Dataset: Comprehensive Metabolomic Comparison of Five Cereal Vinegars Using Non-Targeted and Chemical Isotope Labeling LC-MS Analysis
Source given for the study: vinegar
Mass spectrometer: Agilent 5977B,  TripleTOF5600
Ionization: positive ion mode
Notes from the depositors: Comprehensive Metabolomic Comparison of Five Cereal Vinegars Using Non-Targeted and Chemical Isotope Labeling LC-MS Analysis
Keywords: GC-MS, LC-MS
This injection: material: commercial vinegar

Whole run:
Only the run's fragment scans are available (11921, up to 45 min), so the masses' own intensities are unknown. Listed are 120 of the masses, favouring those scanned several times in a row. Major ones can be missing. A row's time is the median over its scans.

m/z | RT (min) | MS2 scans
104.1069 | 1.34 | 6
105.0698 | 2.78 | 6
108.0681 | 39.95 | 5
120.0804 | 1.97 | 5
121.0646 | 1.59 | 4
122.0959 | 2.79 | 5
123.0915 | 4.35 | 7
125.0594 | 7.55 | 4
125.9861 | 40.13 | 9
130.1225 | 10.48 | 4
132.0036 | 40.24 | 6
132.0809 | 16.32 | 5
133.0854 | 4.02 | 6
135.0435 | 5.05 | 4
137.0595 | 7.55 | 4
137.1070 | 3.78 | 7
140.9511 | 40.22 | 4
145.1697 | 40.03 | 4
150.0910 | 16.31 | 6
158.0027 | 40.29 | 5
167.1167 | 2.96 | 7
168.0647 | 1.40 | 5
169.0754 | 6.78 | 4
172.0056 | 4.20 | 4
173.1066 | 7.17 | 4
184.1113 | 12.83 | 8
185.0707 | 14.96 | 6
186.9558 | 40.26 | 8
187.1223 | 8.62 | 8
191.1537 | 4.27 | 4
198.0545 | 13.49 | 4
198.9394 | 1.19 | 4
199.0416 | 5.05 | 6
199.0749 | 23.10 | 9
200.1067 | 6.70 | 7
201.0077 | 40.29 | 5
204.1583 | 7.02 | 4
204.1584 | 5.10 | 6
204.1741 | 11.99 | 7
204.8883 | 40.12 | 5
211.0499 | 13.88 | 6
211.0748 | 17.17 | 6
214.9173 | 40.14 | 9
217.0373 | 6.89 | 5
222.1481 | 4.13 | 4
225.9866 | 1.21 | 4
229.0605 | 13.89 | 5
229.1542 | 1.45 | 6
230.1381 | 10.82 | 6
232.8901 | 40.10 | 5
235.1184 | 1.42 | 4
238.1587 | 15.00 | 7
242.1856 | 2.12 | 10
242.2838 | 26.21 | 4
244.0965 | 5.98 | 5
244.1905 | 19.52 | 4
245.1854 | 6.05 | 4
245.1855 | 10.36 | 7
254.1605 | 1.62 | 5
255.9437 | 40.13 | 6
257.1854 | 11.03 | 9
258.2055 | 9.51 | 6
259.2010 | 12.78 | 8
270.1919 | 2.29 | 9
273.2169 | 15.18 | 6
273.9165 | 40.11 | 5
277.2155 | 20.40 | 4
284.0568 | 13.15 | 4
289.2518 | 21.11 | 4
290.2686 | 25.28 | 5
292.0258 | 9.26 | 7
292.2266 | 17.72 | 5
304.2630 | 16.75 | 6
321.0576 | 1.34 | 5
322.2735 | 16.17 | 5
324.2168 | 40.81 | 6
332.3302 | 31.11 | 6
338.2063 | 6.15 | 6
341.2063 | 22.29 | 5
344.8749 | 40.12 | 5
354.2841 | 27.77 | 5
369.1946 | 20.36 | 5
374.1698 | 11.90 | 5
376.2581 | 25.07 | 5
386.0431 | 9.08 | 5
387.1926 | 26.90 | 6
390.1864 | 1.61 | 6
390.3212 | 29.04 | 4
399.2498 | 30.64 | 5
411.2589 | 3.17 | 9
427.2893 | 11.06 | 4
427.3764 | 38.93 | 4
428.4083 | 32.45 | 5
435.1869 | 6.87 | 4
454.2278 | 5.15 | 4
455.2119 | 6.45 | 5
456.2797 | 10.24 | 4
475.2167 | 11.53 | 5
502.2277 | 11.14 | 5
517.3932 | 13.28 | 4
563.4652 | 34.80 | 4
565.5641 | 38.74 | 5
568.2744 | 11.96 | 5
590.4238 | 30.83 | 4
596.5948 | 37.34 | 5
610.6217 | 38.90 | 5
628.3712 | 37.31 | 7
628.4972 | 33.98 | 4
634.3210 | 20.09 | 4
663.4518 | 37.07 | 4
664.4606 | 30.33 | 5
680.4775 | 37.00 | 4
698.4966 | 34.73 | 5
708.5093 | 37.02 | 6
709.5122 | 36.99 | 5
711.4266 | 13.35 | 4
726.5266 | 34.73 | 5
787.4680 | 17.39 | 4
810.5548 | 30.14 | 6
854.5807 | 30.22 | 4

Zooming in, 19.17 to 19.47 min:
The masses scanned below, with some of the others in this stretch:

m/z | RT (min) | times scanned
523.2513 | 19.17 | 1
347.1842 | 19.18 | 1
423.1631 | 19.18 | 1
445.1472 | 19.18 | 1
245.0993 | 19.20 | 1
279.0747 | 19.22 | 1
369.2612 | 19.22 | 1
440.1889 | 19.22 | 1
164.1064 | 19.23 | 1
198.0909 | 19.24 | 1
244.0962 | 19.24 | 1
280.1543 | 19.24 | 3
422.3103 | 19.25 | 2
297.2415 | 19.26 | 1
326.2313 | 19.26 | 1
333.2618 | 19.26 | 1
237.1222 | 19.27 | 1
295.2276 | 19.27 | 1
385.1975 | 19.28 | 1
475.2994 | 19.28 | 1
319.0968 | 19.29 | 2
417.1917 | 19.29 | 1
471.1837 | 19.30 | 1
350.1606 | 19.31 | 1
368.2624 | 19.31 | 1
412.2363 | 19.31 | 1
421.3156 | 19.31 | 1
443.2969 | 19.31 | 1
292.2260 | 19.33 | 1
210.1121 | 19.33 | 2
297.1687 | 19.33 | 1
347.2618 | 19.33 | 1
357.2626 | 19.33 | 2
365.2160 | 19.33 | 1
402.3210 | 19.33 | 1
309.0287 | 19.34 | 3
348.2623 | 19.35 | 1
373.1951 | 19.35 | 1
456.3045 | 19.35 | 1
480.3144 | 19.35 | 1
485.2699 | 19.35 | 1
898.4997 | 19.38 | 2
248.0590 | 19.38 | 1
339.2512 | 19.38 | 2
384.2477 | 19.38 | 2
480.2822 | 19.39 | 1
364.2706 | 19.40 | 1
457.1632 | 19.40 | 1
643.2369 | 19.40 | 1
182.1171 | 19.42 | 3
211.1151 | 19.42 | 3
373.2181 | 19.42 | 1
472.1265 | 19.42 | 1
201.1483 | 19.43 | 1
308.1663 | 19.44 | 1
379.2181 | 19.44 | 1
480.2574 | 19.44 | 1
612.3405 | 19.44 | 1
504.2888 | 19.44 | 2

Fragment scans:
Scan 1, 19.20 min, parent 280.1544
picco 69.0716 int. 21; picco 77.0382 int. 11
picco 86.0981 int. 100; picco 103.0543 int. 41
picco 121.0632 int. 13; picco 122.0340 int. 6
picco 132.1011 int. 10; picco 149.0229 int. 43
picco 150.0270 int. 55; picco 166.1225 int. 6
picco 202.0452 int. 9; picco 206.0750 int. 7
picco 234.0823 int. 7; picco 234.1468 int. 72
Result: Best ion formula, uncertain: C15H22NO4+.

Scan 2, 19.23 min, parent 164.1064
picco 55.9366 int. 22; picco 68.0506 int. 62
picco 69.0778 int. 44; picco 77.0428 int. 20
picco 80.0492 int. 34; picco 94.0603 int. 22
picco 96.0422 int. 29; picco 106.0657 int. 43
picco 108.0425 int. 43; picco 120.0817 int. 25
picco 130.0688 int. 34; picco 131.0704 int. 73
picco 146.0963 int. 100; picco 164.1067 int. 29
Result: Composition C10H14NO+; not identified further. Possibly formed in the source. Much of the strong signal is not assigned to this ion.

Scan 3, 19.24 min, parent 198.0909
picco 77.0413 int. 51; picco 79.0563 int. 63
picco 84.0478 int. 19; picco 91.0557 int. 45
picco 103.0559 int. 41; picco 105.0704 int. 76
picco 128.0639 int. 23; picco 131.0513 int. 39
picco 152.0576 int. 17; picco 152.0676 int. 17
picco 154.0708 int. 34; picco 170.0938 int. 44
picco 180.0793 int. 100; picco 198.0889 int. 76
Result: Low-mass fragments fit 105.0704 C8H9+. Formula: undetermined. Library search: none.

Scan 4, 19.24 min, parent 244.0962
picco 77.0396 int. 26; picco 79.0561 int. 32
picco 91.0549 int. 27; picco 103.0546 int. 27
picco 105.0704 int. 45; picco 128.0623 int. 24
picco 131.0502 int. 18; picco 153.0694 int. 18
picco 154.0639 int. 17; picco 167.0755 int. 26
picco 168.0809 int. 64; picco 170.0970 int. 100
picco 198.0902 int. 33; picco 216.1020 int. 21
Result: C14H14NO3+; most likely C14H13NO3 as [M+H]+. No structure assigned.
Peak formulas, by exact mass: 216.1020 C13H14NO2+ (CO lost) | 198.0902 C13H12NO+ (CH2O2 lost) | 170.0970 C12H12N+ (C2H2O3 lost) | 168.0809 C12H10N+ (C2H4O3 lost) | 153.0694 C12H9+ (C2H5NO3 lost) | 131.0502 C9H7O+ (C5H7NO2 lost) | 128.0623 C10H8+• | 105.0704 C8H9+ (C6H5NO3 lost) | 103.0546 C8H7+ (C6H7NO3 lost) | 91.0549 C7H7+ (C7H7NO3 lost) | 77.0396 C6H5+ (C8H9NO3 lost)
Structure candidates for C14H13NO3 [M+H]+, most likely first: 2-(2-formylpyrrol-1-yl)-3-phenylpropanoic acid, O=Cc1cccn1C(Cc1ccccc1)C(=O)O (0.49) | other (0.51)

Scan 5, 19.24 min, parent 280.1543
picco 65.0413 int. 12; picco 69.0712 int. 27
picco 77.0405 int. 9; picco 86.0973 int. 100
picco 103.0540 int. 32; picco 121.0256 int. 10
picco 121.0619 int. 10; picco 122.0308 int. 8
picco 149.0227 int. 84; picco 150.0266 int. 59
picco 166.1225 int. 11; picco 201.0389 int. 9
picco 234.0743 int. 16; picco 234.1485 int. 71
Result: Best ion formula, uncertain: C15H22NO4+. Likely class: Carboxylic acids and derivatives.
Peak formulas, by exact mass: 234.1485 C14H20NO2+ (CH2O2 lost) | 166.1225 C10H16NO+ (C5H6O3 lost) | 149.0227 C8H5O3+ (C7H17NO lost) | 103.0540 C8H7+ (C7H15NO4 lost) | 86.0973 C5H12N+ (C10H10O4 lost)

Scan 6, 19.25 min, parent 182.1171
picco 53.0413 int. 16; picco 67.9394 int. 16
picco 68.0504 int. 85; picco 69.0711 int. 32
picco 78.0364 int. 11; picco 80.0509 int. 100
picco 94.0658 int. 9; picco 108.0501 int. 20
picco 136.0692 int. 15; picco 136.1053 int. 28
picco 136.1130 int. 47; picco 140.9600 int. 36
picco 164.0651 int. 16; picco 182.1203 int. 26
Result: Composition C10H16NO2+; not identified further. Possibly formed in the source.

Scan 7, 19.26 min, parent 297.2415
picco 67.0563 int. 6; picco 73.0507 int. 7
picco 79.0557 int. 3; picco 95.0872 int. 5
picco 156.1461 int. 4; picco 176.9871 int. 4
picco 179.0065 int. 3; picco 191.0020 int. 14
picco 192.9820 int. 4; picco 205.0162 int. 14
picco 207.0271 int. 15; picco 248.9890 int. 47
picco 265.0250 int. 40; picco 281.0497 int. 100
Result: Reads as siloxane background ion.

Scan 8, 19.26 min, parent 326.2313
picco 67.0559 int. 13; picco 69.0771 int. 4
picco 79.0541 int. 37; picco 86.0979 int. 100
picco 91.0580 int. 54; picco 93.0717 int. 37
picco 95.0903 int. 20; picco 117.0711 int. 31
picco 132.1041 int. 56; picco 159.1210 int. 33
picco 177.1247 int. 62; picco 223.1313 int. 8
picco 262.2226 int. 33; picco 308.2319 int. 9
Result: Best ion formula, uncertain: C18H32NO4+. The call may need more than this one scan. Much of the strong signal is not assigned to this ion.

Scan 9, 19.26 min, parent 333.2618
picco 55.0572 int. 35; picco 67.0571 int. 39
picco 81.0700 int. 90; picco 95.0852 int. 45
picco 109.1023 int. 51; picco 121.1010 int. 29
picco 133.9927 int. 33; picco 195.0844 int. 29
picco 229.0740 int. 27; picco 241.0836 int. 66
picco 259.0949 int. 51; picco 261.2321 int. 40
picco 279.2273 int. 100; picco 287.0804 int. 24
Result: Low-mass fragments fit 121.1010 C9H13+, 109.1023 C8H13+, 95.0852 C7H11+, 81.0700 C6H9+. Formula: undetermined. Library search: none.

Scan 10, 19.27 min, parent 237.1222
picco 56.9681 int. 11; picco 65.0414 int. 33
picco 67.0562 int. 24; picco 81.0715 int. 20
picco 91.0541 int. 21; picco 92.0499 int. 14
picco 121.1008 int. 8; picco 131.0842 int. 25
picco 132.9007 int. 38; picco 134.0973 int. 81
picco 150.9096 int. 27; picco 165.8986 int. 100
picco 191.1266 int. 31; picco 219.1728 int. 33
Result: Low-mass fragments fit 134.0973 C9H12N+, 121.1008 C9H13+, 92.0499 C6H6N+, 91.0541 C7H7+. Often a marker: 91.0541 (benzyl or tropylium); isomers are possible. Formula: undetermined. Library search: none.

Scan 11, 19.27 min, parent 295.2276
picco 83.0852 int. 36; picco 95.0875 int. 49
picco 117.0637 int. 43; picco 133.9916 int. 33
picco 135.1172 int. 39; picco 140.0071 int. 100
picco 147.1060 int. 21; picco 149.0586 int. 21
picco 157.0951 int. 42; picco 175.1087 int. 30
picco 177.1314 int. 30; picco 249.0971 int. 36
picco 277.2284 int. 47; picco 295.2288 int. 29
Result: Best ion formula, uncertain: C18H31O3+. A better scan would help confirm this. Much of the strong signal is not assigned to this ion.

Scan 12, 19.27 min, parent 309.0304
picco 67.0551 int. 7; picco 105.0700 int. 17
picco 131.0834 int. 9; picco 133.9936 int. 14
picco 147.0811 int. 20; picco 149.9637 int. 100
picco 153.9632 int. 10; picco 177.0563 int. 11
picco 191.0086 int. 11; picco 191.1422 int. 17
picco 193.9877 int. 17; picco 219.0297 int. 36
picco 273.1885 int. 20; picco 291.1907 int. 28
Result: Low-mass fragments fit 105.0700 C8H9+, 67.0551 C5H7+. Formula: undetermined. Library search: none.

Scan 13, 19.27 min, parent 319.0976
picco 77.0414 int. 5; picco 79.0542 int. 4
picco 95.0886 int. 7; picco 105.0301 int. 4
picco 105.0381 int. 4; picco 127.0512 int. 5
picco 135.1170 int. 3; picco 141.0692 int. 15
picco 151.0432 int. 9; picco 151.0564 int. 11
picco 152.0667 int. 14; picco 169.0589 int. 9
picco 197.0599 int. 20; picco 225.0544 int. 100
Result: Formula: undetermined. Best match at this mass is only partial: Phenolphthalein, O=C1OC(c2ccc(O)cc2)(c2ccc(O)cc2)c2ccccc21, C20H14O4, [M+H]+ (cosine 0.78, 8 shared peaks).

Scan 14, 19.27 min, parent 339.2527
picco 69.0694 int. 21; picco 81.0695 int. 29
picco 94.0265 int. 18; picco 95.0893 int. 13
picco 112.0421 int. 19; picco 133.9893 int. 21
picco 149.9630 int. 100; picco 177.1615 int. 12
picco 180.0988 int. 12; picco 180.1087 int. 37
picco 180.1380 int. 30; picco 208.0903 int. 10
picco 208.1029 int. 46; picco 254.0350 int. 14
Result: Best ion formula, uncertain: C20H35O4+. Another ion of the same compound would help confirm this. Much of the strong signal is not assigned to this ion.

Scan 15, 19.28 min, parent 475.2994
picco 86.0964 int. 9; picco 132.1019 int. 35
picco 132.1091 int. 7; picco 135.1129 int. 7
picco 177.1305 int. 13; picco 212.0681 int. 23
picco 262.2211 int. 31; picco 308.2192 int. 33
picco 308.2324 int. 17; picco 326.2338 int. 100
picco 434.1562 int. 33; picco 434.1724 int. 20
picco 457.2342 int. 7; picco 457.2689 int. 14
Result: Best ion formula, uncertain: C23H43N2O8+.
Peak formulas, by exact mass: 457.2689 C23H39NO8+• | 326.2338 C18H32NO4+ (C5H11NO4 lost) | 212.0681 C10H12O5+• | 135.1129 C5H15N2O2+ | 132.1019 C6H14NO2+ | 86.0964 C5H12N+

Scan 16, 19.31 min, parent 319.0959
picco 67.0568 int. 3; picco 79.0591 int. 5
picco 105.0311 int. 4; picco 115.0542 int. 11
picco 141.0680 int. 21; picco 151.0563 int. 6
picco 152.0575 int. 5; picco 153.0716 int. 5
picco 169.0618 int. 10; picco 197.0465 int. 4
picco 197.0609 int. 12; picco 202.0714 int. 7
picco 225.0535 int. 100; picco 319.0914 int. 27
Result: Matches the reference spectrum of Phenolphthalein. Formula C20H14O4, ion [M+H]+, structure c1(C2(c3ccc(O)cc3)OC(=O)c3ccccc32)ccc(O)cc1. Belongs to Organoheterocyclic compounds / Benzofurans.
Peak formulas, by exact mass: 225.0535 C14H9O3+ (piece *C1(c2ccc(O)cc2)OC(=O)c2ccccc21) | 197.0609 C13H9O2+ (C7H6O2 lost) | 115.0542 C9H7+

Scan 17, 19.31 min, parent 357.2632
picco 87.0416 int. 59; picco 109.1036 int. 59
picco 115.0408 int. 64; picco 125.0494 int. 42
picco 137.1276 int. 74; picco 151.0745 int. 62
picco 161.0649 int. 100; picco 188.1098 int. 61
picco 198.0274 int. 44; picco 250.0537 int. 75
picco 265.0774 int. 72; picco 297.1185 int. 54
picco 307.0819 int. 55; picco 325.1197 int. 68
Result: Best ion formula, uncertain: C20H37O5+. Much of the strong signal is not assigned to this ion.

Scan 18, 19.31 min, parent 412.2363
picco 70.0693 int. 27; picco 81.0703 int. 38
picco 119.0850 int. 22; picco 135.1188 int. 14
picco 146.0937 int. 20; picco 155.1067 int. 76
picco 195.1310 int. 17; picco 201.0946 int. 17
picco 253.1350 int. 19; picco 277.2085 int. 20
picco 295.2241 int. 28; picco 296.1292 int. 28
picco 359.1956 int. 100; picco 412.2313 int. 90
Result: Low-mass fragments fit 119.0850 C9H11+, 81.0703 C6H9+. Formula: undetermined. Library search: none.

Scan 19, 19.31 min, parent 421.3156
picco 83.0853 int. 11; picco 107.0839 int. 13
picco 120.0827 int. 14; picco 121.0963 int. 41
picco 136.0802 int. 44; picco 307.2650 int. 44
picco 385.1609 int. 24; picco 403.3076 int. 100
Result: Losses from the precursor: H2O to 403.3076. Low-mass fragments fit 121.0963 C4H13N2O2+, 83.0853 C6H11+. Formula: undetermined. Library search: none.

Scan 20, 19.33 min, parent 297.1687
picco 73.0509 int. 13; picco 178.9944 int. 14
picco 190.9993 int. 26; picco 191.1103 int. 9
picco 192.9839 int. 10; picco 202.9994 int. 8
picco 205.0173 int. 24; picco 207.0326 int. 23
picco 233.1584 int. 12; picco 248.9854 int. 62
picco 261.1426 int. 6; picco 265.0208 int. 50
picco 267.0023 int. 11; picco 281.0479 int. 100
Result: Reads as siloxane background ion.

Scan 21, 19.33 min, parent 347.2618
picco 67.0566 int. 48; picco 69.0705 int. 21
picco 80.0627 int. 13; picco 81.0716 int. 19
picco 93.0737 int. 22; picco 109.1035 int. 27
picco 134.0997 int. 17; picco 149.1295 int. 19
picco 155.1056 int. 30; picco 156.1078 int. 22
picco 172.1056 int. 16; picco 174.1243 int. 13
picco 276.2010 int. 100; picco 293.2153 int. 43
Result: Low-mass fragments fit 69.0705 C5H9+. Formula: undetermined. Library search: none.

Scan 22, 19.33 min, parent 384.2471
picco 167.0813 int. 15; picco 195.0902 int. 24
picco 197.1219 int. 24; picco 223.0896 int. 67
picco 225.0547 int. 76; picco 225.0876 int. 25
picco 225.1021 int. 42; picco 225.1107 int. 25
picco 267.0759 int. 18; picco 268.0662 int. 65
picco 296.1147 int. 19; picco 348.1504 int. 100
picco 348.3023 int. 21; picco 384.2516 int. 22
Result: Formula: undetermined. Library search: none.

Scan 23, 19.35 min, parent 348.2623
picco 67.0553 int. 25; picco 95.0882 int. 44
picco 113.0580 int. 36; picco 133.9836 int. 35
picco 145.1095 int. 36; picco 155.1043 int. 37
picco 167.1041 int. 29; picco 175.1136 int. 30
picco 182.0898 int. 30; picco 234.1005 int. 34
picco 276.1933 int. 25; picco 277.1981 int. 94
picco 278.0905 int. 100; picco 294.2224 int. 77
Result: Low-mass fragments fit 67.0553 C5H7+. Formula: undetermined. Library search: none.

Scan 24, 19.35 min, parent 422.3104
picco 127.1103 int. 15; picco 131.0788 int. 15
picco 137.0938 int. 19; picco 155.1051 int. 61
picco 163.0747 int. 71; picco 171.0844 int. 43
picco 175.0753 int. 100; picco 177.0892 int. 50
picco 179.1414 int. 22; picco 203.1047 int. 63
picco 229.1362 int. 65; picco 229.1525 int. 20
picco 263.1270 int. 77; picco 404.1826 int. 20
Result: Formula: undetermined. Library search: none.

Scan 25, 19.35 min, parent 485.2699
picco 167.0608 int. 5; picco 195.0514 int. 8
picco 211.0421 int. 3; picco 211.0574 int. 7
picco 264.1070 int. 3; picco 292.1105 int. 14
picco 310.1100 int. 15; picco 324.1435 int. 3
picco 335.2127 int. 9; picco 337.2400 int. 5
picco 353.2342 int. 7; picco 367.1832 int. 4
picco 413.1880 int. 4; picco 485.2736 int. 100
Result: Composition C23H42NaO9+; not identified further. Another ion of the same compound would help confirm this.

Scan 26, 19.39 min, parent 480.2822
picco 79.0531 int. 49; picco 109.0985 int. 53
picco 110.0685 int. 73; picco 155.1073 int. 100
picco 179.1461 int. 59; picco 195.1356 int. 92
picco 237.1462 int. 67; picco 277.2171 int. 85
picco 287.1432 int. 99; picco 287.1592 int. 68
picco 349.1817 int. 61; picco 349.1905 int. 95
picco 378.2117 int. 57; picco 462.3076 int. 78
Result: Low-mass fragments fit 155.1073 C9H15O2+. Formula: undetermined. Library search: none.

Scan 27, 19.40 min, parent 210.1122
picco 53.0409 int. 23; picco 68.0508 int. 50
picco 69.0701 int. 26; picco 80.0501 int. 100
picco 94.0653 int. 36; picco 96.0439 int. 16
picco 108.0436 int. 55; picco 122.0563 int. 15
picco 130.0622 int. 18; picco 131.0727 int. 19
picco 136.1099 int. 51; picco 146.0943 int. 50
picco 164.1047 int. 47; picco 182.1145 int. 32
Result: C11H16NO3+; most likely C11H15NO3 as [M+H]+. No structure assigned. Likely class: Carboxylic acids and derivatives.
Peak formulas, by exact mass: 131.0727 C9H9N+• | 108.0436 C6H6NO+ (C5H10O2 lost) | 96.0439 C5H6NO+ (C6H10O2 lost) | 94.0653 C6H8N+ (C5H8O3 lost) | 80.0501 C5H6N+ (C6H10O3 lost) | 69.0701 C5H9+ (C6H7NO3 lost)
Structure candidates for C11H15NO3 [M+H]+, most likely first: 2-(2-formylpyrrol-1-yl)-4-methylpentanoic acid, CC(C)CC(C(=O)O)n1cccc1C=O (0.24) | 2-(2-formylpyrrol-1-yl)-3-methylpentanoic acid, CCC(C)C(C(=O)O)n1cccc1C=O (0.15) | 6-(5-formyl-1H-pyrrol-2-yl)hexanoic acid, O=Cc1ccc(CCCCCC(=O)O)[nH]1 (0.05) | other (0.56)

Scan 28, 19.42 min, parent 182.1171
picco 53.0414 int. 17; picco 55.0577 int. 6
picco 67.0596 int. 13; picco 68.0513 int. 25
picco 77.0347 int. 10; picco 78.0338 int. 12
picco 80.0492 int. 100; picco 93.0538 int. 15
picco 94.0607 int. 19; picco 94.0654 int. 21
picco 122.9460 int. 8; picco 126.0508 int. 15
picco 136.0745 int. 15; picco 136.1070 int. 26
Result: Composition C10H16NO2+; not identified further. Possibly formed in the source.

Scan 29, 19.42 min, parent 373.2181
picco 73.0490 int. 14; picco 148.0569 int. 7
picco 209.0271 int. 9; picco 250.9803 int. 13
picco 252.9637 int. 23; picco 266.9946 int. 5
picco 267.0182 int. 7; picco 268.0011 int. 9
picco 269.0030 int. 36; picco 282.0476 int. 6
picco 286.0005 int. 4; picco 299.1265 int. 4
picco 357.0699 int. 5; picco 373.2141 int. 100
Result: Formula: undetermined. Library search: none.

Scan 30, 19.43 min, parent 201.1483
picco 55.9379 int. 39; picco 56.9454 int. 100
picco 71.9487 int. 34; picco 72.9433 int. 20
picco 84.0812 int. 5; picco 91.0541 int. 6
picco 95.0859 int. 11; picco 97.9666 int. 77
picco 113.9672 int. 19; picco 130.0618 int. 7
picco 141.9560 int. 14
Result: Reads as inorganic or metal-containing ion.

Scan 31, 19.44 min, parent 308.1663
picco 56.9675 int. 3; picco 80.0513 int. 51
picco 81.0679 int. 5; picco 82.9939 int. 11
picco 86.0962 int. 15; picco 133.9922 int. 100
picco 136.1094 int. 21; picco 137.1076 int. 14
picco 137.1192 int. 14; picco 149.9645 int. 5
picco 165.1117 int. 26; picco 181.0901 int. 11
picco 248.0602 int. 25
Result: Low-mass fragments fit 86.0962 C5H12N+. Often a marker: 86.0962 (leucine or isoleucine immonium); isomers are possible. Formula: undetermined. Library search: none.

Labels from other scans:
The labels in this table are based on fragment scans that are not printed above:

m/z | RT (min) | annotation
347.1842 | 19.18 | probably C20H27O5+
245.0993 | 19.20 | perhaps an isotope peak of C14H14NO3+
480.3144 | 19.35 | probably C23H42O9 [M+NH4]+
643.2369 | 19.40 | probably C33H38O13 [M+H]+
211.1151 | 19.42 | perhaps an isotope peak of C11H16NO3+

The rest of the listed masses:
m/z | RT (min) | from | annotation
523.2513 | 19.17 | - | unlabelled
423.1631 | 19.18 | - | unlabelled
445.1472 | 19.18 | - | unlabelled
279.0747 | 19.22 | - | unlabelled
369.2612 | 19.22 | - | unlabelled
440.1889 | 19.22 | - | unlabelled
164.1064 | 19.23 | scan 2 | probably C10H14NO+ (the spectrum may be mixed)
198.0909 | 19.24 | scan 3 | unlabelled
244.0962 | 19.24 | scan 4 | probably C14H13NO3 [M+H]+
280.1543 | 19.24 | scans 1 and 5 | tentatively C15H22NO4+
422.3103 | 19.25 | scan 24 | unlabelled
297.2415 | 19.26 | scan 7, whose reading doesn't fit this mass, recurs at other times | unlabelled (perhaps background, or a peak's tail)
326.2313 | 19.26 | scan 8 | tentatively C18H32NO4+ (the spectrum may be mixed)
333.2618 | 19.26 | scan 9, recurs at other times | unlabelled (perhaps background, or a peak's tail)
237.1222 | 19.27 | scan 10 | unlabelled
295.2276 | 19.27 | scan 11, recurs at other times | tentatively C18H31O3+ (the spectrum may be mixed) (perhaps background, or a peak's tail)
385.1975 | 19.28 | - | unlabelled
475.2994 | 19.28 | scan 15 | tentatively C23H43N2O8+
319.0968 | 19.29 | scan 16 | putatively Phenolphthalein, C20H14O4 [M+H]+, usually a lab contaminant
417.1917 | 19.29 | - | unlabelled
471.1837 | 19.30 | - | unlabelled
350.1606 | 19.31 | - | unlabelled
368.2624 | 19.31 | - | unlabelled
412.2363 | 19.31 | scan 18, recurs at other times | unlabelled (perhaps background, or a peak's tail)
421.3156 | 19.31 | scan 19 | unlabelled
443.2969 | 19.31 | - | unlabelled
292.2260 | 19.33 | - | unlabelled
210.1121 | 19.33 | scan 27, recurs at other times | probably C11H15NO3 [M+H]+ (perhaps background, or a peak's tail)
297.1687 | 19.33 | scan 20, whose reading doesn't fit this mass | unlabelled
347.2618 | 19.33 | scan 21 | unlabelled
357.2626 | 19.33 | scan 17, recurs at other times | tentatively C20H37O5+ (the spectrum may be mixed) (perhaps background, or a peak's tail)
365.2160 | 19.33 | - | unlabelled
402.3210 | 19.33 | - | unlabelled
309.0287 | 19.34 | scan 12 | unlabelled
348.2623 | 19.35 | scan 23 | unlabelled
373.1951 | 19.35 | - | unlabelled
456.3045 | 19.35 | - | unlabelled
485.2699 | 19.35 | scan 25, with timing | probably [M+Na]+ of the molecule that gives 480.3144 (C23H42O9)
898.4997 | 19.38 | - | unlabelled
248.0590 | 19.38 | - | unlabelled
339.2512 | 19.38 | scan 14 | tentatively C20H35O4+ (the spectrum may be mixed)
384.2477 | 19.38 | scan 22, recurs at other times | unlabelled (perhaps background, or a peak's tail)
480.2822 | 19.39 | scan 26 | unlabelled
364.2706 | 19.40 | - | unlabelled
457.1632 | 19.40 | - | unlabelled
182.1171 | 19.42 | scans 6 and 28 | probably C10H16NO2+
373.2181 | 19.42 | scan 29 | unlabelled
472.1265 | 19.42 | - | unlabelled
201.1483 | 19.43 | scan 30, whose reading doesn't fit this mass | unlabelled
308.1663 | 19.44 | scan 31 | unlabelled
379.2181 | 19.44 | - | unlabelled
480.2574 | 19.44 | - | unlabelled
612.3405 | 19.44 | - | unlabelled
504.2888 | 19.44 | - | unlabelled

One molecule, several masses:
- At 19.35 min, 2 masses probably come from one molecule, C23H42O9: 480.3144 [M+NH4]+ and 485.2699 [M+Na]+.